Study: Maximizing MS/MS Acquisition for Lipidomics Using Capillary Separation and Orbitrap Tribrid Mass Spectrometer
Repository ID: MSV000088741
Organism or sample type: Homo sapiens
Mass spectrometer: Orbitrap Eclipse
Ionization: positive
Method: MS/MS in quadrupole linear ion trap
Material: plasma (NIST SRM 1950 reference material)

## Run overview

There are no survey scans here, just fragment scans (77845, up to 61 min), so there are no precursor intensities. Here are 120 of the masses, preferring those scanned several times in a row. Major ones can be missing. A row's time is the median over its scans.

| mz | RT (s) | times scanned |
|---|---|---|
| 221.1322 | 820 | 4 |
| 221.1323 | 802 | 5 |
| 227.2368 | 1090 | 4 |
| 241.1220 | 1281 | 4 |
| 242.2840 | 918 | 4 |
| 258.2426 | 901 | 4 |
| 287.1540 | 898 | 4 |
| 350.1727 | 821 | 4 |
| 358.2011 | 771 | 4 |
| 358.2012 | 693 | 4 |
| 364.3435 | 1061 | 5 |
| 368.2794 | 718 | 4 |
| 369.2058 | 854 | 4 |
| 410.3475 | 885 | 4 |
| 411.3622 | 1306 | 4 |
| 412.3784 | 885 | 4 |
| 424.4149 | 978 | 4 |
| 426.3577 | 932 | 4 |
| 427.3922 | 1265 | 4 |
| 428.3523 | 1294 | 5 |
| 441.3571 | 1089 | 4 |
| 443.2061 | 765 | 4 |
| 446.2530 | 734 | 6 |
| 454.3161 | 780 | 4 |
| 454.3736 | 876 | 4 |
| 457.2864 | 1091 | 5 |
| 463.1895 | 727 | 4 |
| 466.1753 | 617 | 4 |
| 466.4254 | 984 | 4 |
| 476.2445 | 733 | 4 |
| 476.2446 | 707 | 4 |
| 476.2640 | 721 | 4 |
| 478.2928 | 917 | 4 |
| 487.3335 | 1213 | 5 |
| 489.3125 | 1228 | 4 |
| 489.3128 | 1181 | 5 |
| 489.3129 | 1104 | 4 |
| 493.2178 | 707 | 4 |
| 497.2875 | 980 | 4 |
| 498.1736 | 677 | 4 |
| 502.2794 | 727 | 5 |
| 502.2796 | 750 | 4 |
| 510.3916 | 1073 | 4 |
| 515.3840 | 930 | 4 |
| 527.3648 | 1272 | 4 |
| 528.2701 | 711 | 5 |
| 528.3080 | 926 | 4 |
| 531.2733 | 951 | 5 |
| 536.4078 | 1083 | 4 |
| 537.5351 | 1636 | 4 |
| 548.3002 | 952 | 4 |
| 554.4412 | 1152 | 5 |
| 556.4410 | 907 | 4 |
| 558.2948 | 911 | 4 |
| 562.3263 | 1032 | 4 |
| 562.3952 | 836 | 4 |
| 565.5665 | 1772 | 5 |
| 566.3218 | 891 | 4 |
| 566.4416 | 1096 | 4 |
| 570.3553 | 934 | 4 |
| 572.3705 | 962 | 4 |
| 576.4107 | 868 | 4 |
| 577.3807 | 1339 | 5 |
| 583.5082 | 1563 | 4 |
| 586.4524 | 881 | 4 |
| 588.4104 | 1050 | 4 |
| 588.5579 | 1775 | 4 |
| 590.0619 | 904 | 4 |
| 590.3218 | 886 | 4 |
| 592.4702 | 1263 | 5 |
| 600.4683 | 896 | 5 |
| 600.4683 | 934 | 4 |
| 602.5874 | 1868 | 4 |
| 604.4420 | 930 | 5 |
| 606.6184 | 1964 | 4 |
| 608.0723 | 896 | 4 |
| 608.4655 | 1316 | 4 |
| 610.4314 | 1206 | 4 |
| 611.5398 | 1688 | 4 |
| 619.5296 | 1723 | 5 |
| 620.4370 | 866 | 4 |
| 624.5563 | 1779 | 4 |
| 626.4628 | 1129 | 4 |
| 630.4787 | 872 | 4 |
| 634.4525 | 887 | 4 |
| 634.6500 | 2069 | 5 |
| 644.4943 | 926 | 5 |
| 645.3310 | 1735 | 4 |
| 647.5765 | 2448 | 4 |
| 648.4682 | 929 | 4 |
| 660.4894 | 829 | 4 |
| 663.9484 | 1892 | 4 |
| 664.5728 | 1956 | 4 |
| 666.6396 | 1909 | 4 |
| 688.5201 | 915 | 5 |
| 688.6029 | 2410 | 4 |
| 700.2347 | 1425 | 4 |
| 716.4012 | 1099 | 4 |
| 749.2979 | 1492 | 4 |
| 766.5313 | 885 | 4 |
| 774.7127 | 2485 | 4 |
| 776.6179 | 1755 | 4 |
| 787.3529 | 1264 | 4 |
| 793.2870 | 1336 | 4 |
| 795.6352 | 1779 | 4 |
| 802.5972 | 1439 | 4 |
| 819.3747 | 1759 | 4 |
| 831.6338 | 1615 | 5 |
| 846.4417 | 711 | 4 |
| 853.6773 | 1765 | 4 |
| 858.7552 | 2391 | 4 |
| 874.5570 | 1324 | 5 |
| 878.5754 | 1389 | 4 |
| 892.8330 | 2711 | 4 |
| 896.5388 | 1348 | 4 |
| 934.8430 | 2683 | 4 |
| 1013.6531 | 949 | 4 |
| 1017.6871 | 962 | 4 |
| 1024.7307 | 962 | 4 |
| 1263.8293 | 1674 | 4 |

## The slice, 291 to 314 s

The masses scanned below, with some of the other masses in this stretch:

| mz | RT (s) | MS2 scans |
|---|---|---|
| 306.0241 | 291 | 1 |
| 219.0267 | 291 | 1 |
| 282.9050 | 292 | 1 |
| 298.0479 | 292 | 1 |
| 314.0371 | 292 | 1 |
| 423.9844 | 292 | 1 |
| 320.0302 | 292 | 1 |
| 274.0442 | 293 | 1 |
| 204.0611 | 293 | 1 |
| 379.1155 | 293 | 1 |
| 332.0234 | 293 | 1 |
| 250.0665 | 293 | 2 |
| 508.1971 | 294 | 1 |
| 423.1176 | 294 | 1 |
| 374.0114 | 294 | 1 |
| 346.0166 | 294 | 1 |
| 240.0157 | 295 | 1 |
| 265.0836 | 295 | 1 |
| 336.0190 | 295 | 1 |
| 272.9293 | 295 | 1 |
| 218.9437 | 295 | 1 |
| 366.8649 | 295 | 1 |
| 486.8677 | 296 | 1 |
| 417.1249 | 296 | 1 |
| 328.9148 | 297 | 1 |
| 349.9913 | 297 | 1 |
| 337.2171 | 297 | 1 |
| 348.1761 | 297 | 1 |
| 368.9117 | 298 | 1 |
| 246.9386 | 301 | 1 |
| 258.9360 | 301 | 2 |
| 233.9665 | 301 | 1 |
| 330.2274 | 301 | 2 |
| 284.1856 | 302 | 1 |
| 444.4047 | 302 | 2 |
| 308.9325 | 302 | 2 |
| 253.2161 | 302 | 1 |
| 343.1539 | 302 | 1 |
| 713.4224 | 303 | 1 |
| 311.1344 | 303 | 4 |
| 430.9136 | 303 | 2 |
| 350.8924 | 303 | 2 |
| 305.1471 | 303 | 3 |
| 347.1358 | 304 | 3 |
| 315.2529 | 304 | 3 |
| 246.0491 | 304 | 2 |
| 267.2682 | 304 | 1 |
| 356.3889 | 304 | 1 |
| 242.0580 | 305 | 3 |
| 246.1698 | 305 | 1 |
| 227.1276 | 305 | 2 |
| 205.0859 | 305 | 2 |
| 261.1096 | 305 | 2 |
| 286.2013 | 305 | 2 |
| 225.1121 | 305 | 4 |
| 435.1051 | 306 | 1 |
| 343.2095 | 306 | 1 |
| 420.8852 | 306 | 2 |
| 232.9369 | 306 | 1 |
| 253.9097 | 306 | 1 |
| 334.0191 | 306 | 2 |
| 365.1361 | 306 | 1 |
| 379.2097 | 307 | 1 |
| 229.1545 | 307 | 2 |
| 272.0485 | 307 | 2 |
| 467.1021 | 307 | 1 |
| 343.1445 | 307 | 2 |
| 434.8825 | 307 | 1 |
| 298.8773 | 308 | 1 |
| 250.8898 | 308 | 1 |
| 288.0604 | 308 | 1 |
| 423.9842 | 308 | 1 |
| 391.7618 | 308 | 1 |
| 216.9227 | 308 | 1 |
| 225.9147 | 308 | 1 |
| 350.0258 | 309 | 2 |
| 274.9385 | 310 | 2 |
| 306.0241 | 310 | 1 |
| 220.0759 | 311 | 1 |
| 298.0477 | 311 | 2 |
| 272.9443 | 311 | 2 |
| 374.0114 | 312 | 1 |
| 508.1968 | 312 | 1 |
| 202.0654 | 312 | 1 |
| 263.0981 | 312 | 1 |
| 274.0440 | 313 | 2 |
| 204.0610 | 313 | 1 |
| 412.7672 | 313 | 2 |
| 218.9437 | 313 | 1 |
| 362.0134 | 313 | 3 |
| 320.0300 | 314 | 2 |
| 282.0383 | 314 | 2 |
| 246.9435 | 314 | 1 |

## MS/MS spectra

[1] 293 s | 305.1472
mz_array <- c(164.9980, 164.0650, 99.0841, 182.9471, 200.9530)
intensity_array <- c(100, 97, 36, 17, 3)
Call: Composition C14H22N2NaO4+; not identified further. This scan alone may not settle the call. Much of the strong signal is not assigned to this ion.

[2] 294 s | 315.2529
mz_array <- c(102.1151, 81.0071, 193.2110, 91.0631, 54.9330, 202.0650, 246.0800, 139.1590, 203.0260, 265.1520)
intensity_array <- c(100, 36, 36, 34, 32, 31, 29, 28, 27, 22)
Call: Unassigned.

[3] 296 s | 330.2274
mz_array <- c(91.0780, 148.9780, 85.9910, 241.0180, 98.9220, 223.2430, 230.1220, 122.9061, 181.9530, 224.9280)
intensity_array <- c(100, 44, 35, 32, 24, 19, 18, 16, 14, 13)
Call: Tentative composition C17H32NO5+. Much of the strong signal is not assigned to this ion.

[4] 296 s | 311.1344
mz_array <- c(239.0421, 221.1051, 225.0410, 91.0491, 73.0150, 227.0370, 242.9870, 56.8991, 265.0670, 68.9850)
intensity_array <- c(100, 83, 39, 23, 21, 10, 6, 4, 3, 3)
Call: Likely siloxane background ion. This scan alone may not settle the call.

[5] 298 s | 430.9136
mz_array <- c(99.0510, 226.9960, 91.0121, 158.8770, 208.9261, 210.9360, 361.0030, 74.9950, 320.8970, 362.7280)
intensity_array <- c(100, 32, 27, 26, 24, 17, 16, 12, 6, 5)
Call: Likely salt cluster ion. This scan alone may not settle the call.

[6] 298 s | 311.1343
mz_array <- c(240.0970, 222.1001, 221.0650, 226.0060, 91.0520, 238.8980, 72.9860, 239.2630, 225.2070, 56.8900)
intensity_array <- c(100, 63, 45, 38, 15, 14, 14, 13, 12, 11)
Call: Likely siloxane background ion. This scan alone may not settle the call.

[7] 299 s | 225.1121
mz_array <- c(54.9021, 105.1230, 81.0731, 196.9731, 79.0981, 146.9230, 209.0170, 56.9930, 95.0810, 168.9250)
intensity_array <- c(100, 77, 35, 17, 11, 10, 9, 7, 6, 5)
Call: Composition C12H17O4+; not identified further. This scan alone may not settle the call.

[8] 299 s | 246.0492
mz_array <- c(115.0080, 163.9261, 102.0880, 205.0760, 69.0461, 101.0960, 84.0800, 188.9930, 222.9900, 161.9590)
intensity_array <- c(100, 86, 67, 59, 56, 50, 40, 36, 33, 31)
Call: Unknown.

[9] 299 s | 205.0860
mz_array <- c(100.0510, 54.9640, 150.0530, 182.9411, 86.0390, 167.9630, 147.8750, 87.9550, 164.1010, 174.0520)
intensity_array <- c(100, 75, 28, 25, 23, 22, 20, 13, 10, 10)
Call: Tentative composition C12H13O3+. Much of the strong signal is not assigned to this ion.

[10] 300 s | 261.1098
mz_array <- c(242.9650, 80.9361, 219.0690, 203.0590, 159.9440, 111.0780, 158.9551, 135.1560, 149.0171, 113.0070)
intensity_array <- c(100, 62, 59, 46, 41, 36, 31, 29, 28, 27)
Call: No annotation.

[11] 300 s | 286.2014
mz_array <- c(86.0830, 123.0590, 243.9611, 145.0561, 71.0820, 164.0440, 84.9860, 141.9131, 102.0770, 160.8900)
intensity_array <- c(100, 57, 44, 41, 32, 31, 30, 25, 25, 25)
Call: Tentative composition C15H28NO4+. Much of the strong signal is not assigned to this ion.

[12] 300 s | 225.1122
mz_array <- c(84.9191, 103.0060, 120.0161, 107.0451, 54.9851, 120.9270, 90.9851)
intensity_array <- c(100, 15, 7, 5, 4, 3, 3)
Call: Composition C12H17O4+; not identified further. This scan alone may not settle the call. Much of the strong signal is not assigned to this ion.

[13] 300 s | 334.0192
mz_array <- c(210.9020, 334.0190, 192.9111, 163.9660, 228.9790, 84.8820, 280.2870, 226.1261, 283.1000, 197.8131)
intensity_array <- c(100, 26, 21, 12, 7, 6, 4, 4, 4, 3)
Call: Likely inorganic or metal-containing ion.

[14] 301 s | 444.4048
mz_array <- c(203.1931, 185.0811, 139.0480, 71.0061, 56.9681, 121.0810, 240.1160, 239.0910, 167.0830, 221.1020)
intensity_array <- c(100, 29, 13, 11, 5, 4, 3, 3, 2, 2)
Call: Composition C26H54NO4+; not identified further. This scan alone may not settle the call. Much of the strong signal is not assigned to this ion.

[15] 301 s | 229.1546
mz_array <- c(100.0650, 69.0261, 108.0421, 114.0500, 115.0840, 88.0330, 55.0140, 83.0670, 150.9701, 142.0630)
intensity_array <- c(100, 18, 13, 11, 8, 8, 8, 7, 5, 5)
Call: Tentative composition C11H21N2O3+. This scan alone may not settle the call. Much of the strong signal is not assigned to this ion.

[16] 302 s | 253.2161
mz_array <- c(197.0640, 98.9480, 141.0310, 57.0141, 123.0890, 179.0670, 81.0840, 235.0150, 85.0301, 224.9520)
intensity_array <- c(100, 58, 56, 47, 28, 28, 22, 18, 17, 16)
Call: Tentative composition C16H29O2+. Much of the strong signal is not assigned to this ion.

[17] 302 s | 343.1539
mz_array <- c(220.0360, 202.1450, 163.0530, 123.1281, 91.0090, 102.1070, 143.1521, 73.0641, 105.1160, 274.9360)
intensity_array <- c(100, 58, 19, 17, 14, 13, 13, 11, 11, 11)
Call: Tentative composition C20H23O5+.

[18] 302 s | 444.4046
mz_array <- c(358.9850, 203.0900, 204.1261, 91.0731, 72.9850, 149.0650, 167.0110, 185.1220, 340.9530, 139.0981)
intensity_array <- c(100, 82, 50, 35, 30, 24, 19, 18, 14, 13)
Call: Composition C26H54NO4+; not identified further. This scan alone may not settle the call. Much of the strong signal is not assigned to this ion.

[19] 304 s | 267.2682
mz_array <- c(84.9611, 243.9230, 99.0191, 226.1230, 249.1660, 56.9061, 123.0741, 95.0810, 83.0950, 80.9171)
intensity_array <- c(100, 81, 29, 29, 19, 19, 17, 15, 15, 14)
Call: Not annotated.

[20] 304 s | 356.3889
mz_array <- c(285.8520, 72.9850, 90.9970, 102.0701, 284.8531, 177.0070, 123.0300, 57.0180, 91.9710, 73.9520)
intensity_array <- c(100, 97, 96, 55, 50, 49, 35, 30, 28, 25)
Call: Not annotated.

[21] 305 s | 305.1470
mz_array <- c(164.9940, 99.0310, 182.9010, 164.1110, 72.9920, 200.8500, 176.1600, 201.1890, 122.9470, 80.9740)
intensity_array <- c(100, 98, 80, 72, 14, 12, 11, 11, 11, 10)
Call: Composition C14H22N2NaO4+; not identified further. This scan alone may not settle the call.
Annotated peaks: 72.9920: C2HO3+

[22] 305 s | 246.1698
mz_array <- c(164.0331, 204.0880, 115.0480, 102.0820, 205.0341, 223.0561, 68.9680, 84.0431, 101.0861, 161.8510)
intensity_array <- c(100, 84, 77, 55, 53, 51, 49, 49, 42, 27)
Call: Tentative composition C12H24NO4+. Much of the strong signal is not assigned to this ion.

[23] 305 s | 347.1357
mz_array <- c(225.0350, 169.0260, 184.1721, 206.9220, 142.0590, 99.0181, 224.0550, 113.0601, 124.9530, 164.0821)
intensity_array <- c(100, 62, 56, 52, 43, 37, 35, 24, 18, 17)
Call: Unassigned.

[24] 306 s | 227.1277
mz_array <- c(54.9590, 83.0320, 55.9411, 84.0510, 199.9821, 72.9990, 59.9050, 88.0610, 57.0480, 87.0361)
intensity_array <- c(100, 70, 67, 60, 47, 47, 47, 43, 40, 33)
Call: Tentative composition C12H19O4+. Much of the strong signal is not assigned to this ion.

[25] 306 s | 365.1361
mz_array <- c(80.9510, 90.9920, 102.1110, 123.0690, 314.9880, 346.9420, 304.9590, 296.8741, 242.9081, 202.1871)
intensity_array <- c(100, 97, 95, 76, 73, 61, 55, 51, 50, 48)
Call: Tentative composition C20H22NaO5+. This ion alone may not settle the call.

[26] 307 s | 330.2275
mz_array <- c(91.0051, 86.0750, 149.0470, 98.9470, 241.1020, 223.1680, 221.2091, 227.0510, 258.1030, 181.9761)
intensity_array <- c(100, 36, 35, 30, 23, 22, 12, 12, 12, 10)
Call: Tentative composition C17H32NO5+.
Structure candidates for C17H28O5 [M+NH4]+, most likely first: Arteether, CCOC1OC2OC3(C)CCC4C(C)CCC(C1C)C24OO3, p=0.22 | none of these, p=0.78
Annotated peaks: 149.0470: C8H7NO2+• | 223.1680: C14H23O2+ (C3H9NO3 lost)

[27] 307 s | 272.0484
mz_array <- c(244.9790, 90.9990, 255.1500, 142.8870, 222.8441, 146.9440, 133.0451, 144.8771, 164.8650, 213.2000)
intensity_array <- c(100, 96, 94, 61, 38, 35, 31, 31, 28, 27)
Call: Unknown.

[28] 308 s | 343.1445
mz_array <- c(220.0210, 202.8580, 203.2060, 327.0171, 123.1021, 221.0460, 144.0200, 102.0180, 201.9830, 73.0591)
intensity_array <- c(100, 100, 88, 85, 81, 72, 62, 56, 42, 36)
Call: Unassigned.

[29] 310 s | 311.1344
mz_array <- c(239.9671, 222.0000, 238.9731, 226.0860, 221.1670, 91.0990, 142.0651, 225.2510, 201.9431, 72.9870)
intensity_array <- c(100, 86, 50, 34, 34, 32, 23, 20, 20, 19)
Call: Likely siloxane background ion. This scan alone may not settle the call.

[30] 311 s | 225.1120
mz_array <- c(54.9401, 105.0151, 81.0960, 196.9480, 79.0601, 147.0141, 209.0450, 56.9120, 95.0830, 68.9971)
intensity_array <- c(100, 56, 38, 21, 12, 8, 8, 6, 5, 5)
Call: Composition C12H17O4+; not identified further. This scan alone may not settle the call.

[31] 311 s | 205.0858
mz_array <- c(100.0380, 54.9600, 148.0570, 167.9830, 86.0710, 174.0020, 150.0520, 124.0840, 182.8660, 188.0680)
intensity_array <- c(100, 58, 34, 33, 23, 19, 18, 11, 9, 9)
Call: Tentative composition C12H13O3+. This scan alone may not settle the call. Much of the strong signal is not assigned to this ion.

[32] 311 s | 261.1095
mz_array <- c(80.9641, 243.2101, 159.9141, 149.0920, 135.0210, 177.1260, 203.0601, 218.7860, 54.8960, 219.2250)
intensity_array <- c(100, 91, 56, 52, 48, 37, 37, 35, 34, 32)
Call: Not annotated.

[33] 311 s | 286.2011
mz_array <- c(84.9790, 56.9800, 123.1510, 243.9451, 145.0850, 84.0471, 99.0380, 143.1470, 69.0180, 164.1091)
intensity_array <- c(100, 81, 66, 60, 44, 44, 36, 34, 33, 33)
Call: Tentative composition C15H28NO4+. Much of the strong signal is not assigned to this ion.

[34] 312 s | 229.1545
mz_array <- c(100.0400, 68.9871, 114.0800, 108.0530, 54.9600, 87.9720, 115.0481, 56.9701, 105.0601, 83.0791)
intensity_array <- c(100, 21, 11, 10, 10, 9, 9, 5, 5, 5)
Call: Tentative composition C11H21N2O3+. This scan alone may not settle the call.

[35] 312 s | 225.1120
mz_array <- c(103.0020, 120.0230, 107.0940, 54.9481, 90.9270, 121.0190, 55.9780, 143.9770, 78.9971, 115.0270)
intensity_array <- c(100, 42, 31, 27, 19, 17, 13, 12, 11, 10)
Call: Composition C12H17O4+; not identified further. This scan alone may not settle the call. Much of the strong signal is not assigned to this ion.

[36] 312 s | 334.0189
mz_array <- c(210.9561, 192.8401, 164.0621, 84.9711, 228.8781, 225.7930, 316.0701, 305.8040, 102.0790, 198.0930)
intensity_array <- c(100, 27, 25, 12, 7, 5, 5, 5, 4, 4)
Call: Likely inorganic or metal-containing ion.

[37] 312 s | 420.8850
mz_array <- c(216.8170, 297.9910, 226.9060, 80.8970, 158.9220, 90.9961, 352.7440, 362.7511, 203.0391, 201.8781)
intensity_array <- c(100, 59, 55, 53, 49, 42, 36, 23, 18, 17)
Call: Likely inorganic or metal-containing ion.

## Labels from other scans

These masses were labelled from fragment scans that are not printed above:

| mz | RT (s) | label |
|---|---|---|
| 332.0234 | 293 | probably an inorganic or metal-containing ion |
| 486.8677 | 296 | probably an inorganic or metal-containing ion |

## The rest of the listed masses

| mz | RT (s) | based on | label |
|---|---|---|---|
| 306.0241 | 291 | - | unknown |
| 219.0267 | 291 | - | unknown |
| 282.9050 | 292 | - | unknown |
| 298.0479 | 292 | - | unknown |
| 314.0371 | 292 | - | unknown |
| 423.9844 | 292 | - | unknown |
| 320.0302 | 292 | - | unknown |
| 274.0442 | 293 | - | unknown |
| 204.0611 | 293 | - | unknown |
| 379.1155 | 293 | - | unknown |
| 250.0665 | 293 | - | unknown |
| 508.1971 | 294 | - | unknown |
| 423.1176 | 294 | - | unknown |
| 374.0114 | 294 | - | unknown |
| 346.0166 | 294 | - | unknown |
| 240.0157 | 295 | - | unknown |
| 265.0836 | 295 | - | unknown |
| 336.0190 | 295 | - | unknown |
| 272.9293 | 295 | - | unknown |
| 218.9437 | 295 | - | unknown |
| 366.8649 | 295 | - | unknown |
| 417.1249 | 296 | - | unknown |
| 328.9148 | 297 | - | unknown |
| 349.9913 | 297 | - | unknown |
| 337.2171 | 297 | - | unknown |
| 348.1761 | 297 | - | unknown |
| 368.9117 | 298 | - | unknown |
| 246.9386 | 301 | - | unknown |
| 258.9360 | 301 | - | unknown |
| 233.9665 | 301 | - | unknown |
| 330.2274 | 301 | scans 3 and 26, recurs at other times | tentatively C17H32NO5+ (the spectrum may be mixed) (perhaps background, or a peak's tail) |
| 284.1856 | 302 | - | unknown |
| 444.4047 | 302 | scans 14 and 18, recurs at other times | probably C26H54NO4+ (the spectrum may be mixed) (perhaps background, or a peak's tail) |
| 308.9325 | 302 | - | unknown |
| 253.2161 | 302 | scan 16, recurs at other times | tentatively C16H29O2+ (the spectrum may be mixed) (perhaps background, or a peak's tail) |
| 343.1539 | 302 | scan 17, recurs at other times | tentatively C20H23O5+ (perhaps background, or a peak's tail) |
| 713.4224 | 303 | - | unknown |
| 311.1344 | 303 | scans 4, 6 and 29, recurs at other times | probably a siloxane background ion (perhaps background, or a peak's tail) |
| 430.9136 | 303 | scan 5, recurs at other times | probably a salt cluster ion (perhaps background, or a peak's tail) |
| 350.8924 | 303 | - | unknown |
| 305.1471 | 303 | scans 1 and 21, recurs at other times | probably C14H22N2NaO4+ (the spectrum may be mixed) (perhaps background, or a peak's tail) |
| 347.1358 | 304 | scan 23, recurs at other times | unknown (perhaps background, or a peak's tail) |
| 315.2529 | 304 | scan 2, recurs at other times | unknown (perhaps background, or a peak's tail) |
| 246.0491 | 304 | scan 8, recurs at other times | unknown (perhaps background, or a peak's tail) |
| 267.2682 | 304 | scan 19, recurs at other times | unknown (perhaps background, or a peak's tail) |
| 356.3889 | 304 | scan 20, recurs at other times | unknown (perhaps background, or a peak's tail) |
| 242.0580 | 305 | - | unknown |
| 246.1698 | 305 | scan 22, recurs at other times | tentatively C12H24NO4+ (the spectrum may be mixed) (perhaps background, or a peak's tail) |
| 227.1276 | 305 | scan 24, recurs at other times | tentatively C12H19O4+ (the spectrum may be mixed) (perhaps background, or a peak's tail) |
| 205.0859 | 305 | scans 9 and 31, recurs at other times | tentatively C12H13O3+ (the spectrum may be mixed) (perhaps background, or a peak's tail) |
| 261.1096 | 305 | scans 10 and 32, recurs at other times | unknown (perhaps background, or a peak's tail) |
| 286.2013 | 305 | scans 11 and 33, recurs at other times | tentatively C15H28NO4+ (the spectrum may be mixed) (perhaps background, or a peak's tail) |
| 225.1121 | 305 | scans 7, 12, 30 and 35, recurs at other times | probably C12H17O4+ (perhaps background, or a peak's tail) |
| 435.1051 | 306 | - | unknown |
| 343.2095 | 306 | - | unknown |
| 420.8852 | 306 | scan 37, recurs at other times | probably an inorganic or metal-containing ion (perhaps background, or a peak's tail) |
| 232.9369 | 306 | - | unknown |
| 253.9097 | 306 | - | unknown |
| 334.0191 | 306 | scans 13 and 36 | probably an inorganic or metal-containing ion |
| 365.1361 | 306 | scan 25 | tentatively C20H22NaO5+ |
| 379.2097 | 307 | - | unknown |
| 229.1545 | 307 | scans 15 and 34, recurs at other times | tentatively C11H21N2O3+ (the spectrum may be mixed) (perhaps background, or a peak's tail) |
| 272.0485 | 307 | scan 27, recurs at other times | unknown (perhaps background, or a peak's tail) |
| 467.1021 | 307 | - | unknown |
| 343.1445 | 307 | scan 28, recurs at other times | unknown (perhaps background, or a peak's tail) |
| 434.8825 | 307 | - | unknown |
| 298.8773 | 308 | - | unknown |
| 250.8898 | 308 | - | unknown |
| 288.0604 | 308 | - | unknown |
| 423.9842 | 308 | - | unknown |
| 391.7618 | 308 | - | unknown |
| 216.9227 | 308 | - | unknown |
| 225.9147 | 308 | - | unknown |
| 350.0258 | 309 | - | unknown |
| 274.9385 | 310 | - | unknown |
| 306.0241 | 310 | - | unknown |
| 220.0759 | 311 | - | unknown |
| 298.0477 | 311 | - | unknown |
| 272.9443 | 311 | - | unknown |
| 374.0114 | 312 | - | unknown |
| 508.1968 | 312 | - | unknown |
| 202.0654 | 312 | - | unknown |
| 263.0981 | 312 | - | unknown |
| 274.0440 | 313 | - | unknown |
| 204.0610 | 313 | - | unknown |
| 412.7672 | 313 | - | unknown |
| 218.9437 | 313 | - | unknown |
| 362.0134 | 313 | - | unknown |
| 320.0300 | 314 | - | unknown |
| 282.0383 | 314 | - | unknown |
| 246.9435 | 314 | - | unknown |